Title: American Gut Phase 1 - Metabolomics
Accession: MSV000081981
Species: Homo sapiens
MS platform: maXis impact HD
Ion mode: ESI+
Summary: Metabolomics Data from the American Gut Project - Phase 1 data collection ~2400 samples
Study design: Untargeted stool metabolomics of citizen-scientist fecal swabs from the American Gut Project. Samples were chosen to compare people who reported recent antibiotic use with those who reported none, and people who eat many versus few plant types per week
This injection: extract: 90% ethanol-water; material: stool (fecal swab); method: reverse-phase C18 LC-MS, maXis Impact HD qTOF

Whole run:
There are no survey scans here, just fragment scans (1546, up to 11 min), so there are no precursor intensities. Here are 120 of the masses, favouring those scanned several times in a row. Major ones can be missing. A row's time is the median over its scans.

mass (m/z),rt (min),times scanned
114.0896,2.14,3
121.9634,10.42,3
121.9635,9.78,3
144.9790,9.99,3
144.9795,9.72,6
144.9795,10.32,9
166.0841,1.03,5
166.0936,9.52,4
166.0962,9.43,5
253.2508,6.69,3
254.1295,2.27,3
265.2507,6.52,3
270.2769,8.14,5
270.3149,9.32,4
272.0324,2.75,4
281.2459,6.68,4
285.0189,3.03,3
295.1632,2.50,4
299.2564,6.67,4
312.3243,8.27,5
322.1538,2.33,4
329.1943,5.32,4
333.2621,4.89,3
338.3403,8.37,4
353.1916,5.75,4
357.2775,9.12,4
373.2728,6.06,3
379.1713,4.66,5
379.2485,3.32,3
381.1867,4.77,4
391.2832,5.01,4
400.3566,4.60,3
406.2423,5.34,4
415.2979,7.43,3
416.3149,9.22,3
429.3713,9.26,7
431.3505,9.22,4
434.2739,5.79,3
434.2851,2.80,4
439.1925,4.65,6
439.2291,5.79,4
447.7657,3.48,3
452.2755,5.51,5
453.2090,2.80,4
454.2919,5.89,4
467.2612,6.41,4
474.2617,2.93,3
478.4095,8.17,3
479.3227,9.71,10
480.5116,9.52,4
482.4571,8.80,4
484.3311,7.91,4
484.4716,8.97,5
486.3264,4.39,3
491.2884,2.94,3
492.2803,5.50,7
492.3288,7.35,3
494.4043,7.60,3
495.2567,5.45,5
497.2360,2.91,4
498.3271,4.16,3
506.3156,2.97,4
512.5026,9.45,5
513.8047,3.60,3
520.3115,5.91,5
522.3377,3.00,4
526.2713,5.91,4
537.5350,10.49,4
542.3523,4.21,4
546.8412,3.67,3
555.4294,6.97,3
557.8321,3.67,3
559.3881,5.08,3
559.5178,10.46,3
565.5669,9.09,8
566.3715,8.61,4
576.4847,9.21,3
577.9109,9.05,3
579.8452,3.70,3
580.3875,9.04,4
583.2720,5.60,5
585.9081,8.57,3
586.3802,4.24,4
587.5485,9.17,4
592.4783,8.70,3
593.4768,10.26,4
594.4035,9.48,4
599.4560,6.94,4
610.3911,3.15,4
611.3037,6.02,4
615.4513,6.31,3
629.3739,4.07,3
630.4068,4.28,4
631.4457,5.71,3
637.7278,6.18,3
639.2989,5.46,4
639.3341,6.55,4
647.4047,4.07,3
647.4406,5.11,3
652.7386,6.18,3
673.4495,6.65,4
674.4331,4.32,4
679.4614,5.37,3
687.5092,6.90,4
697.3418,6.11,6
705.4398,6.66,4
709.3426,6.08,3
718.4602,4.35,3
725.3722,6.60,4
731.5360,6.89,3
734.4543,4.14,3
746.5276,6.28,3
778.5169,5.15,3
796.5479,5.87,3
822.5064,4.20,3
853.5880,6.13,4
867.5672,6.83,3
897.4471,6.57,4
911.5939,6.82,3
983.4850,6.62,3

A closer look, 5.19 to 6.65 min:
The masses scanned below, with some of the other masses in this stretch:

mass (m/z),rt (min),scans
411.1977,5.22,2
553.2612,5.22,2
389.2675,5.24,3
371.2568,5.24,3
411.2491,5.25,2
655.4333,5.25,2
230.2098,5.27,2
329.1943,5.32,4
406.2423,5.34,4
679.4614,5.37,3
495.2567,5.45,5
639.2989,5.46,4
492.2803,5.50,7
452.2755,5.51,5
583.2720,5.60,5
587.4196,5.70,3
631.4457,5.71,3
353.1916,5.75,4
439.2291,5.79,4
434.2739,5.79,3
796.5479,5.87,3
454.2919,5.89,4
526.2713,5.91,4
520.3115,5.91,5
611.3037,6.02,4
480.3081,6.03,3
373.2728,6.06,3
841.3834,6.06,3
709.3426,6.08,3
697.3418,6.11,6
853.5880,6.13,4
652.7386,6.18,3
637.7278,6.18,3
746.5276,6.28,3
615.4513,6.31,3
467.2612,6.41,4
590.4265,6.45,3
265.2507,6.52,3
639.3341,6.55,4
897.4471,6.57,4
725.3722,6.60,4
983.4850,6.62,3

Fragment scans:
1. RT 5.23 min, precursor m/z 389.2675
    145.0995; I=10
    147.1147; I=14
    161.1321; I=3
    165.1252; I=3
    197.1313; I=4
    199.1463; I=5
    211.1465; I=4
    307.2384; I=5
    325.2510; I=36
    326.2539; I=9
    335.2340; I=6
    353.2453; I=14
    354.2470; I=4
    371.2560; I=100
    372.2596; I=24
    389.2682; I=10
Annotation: The ion is C24H37O4+. A better scan would help confirm this.
Peak assignments:
- 389.2682 = C24H37O4+ precursor
- 371.2560 = C24H35O3+ (loss of H2O)
- 353.2453 = C24H33O2+ (loss of 2 H2O)
- 325.2510 = C23H33O+ (loss of CH2O2 + H2O)
- 211.1465 = C16H19+ (loss of C8H18O4)

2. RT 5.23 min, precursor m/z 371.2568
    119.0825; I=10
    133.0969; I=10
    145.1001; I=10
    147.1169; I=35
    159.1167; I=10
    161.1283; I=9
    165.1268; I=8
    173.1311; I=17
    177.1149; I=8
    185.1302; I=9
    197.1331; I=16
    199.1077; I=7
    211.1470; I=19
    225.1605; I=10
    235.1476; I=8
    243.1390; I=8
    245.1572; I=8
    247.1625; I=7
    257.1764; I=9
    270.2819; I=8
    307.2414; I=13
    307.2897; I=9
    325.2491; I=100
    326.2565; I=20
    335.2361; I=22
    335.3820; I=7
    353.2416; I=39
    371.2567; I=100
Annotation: The ion is C24H35O3+.

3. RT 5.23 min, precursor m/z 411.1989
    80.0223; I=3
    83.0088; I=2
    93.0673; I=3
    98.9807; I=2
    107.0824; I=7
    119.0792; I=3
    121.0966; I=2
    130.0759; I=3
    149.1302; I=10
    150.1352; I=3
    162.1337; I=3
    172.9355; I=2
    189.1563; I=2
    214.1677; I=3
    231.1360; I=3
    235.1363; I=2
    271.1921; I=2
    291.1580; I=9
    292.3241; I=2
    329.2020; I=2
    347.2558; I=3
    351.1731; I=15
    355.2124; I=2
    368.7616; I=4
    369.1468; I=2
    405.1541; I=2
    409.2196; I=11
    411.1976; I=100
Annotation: Tentative composition C19H32NaO8+.

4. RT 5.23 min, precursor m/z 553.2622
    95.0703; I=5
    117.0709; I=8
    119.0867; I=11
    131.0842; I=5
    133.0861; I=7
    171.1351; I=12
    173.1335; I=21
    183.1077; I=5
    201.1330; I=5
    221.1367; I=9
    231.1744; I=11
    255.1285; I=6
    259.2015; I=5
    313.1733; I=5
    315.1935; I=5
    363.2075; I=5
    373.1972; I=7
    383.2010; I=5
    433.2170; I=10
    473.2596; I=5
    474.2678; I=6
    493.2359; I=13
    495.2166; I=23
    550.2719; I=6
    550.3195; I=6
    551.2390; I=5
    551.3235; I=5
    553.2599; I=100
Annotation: The ion is C26H42NaO11+. A better scan would help confirm this.

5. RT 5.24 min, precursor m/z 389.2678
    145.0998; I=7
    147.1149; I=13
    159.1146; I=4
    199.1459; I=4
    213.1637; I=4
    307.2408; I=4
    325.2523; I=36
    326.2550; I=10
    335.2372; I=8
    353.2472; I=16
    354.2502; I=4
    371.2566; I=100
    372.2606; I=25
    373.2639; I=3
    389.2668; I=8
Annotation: [M+H]+ of C24H36O4; a weak lead is 3,12-Diketocholanic acid, CC(CCC(=O)O)C1CCC2C3CCC4CC(=O)CCC4(C)C3CC(=O)C12C or something close to it. Class: Steroids and steroid derivatives.
Structure candidates for C24H36O4 [M+H]+, most likely first:
- 3,12-Diketocholanic acid, CC(CCC(=O)O)C1CCC2C3CCC4CC(=O)CCC4(C)C3CC(=O)C12C: 0.32
- 7,12-Dioxo-5beta-cholan-24-oic acid, CC(CCC(=O)O)C1CCC2C3C(=O)CC4CCCCC4(C)C3CC(=O)C12C: 0.05
- other: 0.63
Peak assignments:
- 389.2668 = C24H37O4+ precursor
- 371.2566 = C24H35O3+ (loss of H2O)
- 353.2472 = C24H33O2+ (loss of 2 H2O)
- 335.2372 = C24H31O+ (loss of 3 H2O)
- 325.2523 = C23H33O+ (loss of CH2O2 + H2O)
- 307.2408 = C23H31+

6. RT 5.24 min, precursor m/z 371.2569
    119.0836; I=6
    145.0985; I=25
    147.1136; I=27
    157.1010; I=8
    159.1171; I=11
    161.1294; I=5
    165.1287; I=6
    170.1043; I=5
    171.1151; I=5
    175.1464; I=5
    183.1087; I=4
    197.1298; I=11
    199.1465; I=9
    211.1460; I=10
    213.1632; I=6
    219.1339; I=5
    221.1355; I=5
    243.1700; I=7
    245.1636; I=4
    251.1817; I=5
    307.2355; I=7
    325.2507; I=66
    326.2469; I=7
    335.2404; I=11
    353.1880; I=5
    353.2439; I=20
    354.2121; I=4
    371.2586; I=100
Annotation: Elutes with scan 5, and together they fit one molecule, C24H36O4, as [M+H]+ there and [M+H-H2O]+ here. That would make the ion C24H35O3+.

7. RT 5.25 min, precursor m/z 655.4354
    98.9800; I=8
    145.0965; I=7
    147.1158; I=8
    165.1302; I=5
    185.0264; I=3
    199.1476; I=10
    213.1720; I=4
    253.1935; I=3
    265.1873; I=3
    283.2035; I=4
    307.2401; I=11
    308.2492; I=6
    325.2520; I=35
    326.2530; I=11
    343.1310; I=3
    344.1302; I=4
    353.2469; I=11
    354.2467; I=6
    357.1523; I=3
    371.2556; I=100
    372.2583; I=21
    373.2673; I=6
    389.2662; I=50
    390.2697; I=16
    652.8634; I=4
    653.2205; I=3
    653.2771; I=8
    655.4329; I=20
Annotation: Small ions: 147.1158 C11H15+, 145.0965 C6H13N2O2+. Formula: undetermined. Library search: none.

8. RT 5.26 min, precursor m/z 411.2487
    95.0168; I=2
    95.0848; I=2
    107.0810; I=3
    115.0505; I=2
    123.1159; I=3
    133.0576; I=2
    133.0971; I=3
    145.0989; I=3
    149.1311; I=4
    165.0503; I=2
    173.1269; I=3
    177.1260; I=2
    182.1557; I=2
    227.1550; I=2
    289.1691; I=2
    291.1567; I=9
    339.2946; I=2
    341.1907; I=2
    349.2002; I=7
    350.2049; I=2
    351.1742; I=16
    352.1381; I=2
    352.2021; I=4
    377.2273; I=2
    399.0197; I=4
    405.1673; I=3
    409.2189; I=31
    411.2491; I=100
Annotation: Comes out with scan 5, and together they fit one molecule, C24H36O4, as [M+H]+ there and [M+Na]+ here. The ion is then C24H36NaO4+.

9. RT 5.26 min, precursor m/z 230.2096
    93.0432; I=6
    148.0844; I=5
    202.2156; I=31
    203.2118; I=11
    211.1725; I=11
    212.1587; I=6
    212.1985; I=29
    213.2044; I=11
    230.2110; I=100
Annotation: Tentative composition C13H28NO2+.

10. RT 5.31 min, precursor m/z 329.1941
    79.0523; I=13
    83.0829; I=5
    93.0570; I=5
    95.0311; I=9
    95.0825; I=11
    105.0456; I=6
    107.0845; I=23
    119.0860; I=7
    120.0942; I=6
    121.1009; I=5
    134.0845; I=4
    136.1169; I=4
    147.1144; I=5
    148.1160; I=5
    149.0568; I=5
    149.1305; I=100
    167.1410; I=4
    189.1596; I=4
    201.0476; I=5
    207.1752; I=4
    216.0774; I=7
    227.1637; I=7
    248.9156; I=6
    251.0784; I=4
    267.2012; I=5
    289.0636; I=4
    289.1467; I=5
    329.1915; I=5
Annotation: The ion is C17H29O6+. A better scan would help confirm this. Much of the strong signal is not assigned to this ion.

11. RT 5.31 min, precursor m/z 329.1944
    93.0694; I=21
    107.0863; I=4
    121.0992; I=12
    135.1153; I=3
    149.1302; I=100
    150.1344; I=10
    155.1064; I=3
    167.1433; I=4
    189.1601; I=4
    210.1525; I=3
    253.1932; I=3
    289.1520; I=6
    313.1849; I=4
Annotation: Tentative composition C17H29O6+. A better scan would help confirm this. Much of the strong signal is not assigned to this ion.

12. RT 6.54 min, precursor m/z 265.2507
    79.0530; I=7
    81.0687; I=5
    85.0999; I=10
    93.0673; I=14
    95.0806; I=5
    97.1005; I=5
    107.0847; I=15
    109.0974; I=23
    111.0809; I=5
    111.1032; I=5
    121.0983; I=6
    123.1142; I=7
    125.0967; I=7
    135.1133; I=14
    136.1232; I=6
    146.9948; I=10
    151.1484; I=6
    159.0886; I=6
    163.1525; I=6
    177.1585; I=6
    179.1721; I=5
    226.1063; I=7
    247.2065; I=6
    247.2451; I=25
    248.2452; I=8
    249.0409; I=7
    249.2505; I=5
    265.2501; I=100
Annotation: Small ions: 107.0847 C8H11+, 97.1005 C7H13+. Formula: undetermined. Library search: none.

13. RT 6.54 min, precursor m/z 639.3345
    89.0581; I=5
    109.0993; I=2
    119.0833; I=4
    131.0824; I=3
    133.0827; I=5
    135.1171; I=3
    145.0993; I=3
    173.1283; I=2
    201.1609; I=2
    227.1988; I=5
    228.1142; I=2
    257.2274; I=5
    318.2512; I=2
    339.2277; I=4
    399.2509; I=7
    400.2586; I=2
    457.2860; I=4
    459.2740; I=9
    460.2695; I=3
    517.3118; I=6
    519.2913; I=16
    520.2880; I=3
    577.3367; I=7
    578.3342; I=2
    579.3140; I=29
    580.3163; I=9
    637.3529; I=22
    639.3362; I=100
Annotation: Tentative composition C31H52NaO12+. A better scan would help confirm this.
Peak assignments:
- 639.3362 = C31H52NaO12+ precursor
- 579.3140 = C29H48NaO10+ (loss of C2H4O2)
- 577.3367 = C30H50NaO9+ (loss of CH2O3)
- 399.2509 = C23H36NaO4+
- 339.2277 = C21H32NaO2+
- 257.2274 = C19H29+
- 227.1988 = C14H27O2+
- 135.1171 = C10H15+

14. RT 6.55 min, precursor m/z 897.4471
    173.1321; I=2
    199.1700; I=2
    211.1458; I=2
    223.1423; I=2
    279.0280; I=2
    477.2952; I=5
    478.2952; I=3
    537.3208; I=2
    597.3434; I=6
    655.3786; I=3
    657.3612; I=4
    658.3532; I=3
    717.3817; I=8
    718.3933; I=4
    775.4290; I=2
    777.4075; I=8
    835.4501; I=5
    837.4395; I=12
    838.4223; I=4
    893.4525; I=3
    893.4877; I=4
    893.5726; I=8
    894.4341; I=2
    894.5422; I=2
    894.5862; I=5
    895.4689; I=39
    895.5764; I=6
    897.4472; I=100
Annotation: Tentative composition C43H70NaO18+. A better scan would help confirm this.

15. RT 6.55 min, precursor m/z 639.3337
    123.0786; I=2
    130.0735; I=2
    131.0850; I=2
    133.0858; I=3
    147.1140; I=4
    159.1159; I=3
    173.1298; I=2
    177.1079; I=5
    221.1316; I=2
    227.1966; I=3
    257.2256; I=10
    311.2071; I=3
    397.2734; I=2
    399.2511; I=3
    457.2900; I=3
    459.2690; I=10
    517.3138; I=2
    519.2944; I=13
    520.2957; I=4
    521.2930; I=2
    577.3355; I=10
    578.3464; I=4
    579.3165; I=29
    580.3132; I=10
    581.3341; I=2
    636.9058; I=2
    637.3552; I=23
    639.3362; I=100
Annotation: Tentative composition C31H52NaO12+. A better scan would help confirm this.
Peak assignments:
- 639.3362 = C31H52NaO12+ precursor
- 581.3341 = C31H49O10+
- 579.3165 = C31H47O10+
- 577.3355 = C30H50NaO9+ (loss of CH2O3)
- 459.2690 = C25H40NaO6+ (loss of C6H12O6)
- 457.2900 = C26H42NaO5+ (loss of C5H10O7)
- 399.2511 = C23H36NaO4+
- 311.2071 = C14H31O7+
- 257.2256 = C19H29+
- 221.1316 = C17H17+
- 159.1159 = C12H15+
- 131.0850 = C10H11+
- 123.0786 = C6H12NaO+

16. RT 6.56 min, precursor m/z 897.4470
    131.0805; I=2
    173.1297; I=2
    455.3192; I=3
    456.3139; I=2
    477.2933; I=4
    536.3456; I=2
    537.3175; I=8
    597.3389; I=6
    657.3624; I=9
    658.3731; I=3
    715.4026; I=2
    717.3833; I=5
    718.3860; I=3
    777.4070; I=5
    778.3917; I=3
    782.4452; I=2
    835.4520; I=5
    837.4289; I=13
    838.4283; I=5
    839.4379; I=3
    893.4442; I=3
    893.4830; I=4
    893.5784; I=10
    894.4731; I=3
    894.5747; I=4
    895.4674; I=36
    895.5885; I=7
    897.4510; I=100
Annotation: Neutral losses: C6H12O6 to 717.3833. Small ions: 131.0805 C5H11N2O2+. Formula: undetermined. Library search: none.

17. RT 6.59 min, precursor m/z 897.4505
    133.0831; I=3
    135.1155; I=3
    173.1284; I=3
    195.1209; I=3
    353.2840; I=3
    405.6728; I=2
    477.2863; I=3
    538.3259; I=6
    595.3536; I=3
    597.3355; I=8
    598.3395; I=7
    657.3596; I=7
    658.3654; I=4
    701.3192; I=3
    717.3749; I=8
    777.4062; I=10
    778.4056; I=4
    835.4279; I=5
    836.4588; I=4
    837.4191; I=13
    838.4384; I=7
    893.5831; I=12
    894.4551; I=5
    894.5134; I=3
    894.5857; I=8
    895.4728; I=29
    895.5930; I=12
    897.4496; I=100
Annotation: Tentative composition C43H70NaO18+. A better scan would help confirm this.

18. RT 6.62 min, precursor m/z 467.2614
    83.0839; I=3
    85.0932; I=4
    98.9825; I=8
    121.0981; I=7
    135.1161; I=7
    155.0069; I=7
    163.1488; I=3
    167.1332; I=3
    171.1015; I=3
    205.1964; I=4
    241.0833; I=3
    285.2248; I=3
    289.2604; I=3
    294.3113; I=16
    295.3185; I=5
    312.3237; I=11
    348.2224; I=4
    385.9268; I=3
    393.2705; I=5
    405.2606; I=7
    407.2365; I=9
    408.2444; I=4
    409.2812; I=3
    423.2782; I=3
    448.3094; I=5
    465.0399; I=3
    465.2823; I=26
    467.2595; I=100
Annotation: Tentative composition C23H40NaO8+.

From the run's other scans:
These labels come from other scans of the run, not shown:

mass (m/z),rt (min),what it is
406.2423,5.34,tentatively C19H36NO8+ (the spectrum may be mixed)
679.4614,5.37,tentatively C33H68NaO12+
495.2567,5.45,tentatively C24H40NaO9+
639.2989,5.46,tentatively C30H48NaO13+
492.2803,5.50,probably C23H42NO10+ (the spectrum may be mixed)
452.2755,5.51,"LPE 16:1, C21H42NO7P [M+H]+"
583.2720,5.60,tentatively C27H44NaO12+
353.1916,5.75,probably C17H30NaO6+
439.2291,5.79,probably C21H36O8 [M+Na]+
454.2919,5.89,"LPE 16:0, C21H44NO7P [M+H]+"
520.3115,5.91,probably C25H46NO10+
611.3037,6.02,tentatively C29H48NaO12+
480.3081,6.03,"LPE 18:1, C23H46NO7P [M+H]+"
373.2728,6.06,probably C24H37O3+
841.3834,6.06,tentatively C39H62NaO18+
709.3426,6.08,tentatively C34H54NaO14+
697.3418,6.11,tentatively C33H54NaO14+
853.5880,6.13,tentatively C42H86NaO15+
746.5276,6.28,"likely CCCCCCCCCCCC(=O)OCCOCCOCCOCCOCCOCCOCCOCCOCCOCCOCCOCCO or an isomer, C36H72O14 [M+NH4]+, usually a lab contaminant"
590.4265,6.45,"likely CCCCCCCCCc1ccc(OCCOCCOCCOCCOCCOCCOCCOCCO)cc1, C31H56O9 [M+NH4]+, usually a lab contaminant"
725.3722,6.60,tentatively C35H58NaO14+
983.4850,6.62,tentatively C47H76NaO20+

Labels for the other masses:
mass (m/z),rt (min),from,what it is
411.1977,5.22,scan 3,tentatively C19H32NaO8+
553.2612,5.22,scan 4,probably C26H42NaO11+
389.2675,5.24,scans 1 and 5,"tentatively 3,12-Diketocholanic acid or an isomer, C24H36O4 [M+H]+"
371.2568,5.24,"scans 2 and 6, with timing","probably [M+H-H2O]+ of the molecule that gives 389.2675 (tentatively 3,12-Diketocholanic acid or an isomer)"
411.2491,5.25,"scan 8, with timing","probably [M+Na]+ of the molecule that gives 389.2675 (tentatively 3,12-Diketocholanic acid or an isomer)"
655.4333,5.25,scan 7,unknown
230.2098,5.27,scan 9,tentatively C13H28NO2+
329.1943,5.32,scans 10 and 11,probably C17H29O6+ (the spectrum may be mixed)
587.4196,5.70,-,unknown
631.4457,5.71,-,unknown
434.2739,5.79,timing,probably [M+NH4]+ of the molecule that gives 439.2291 (C21H36O8)
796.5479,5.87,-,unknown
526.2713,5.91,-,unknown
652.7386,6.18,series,"probably an ethoxylated polymer, in a series with steps of C2H4O"
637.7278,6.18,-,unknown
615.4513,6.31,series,"probably an ethoxylated polymer, in a series with steps of C2H4O"
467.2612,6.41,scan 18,tentatively C23H40NaO8+
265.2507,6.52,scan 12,unknown
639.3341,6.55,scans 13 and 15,tentatively C31H52NaO12+
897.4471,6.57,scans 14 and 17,tentatively C43H70NaO18+

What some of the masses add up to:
- At 5.24 min, 3 masses probably come from one molecule, tentatively 3,12-Diketocholanic acid or an isomer (C24H36O4): 389.2675 [M+H]+, 411.2491 [M+Na]+ and 371.2568 [M+H-H2O]+.
- At 5.79 min, 2 masses probably come from one molecule, C21H36O8: 439.2291 [M+Na]+ and 434.2739 [M+NH4]+.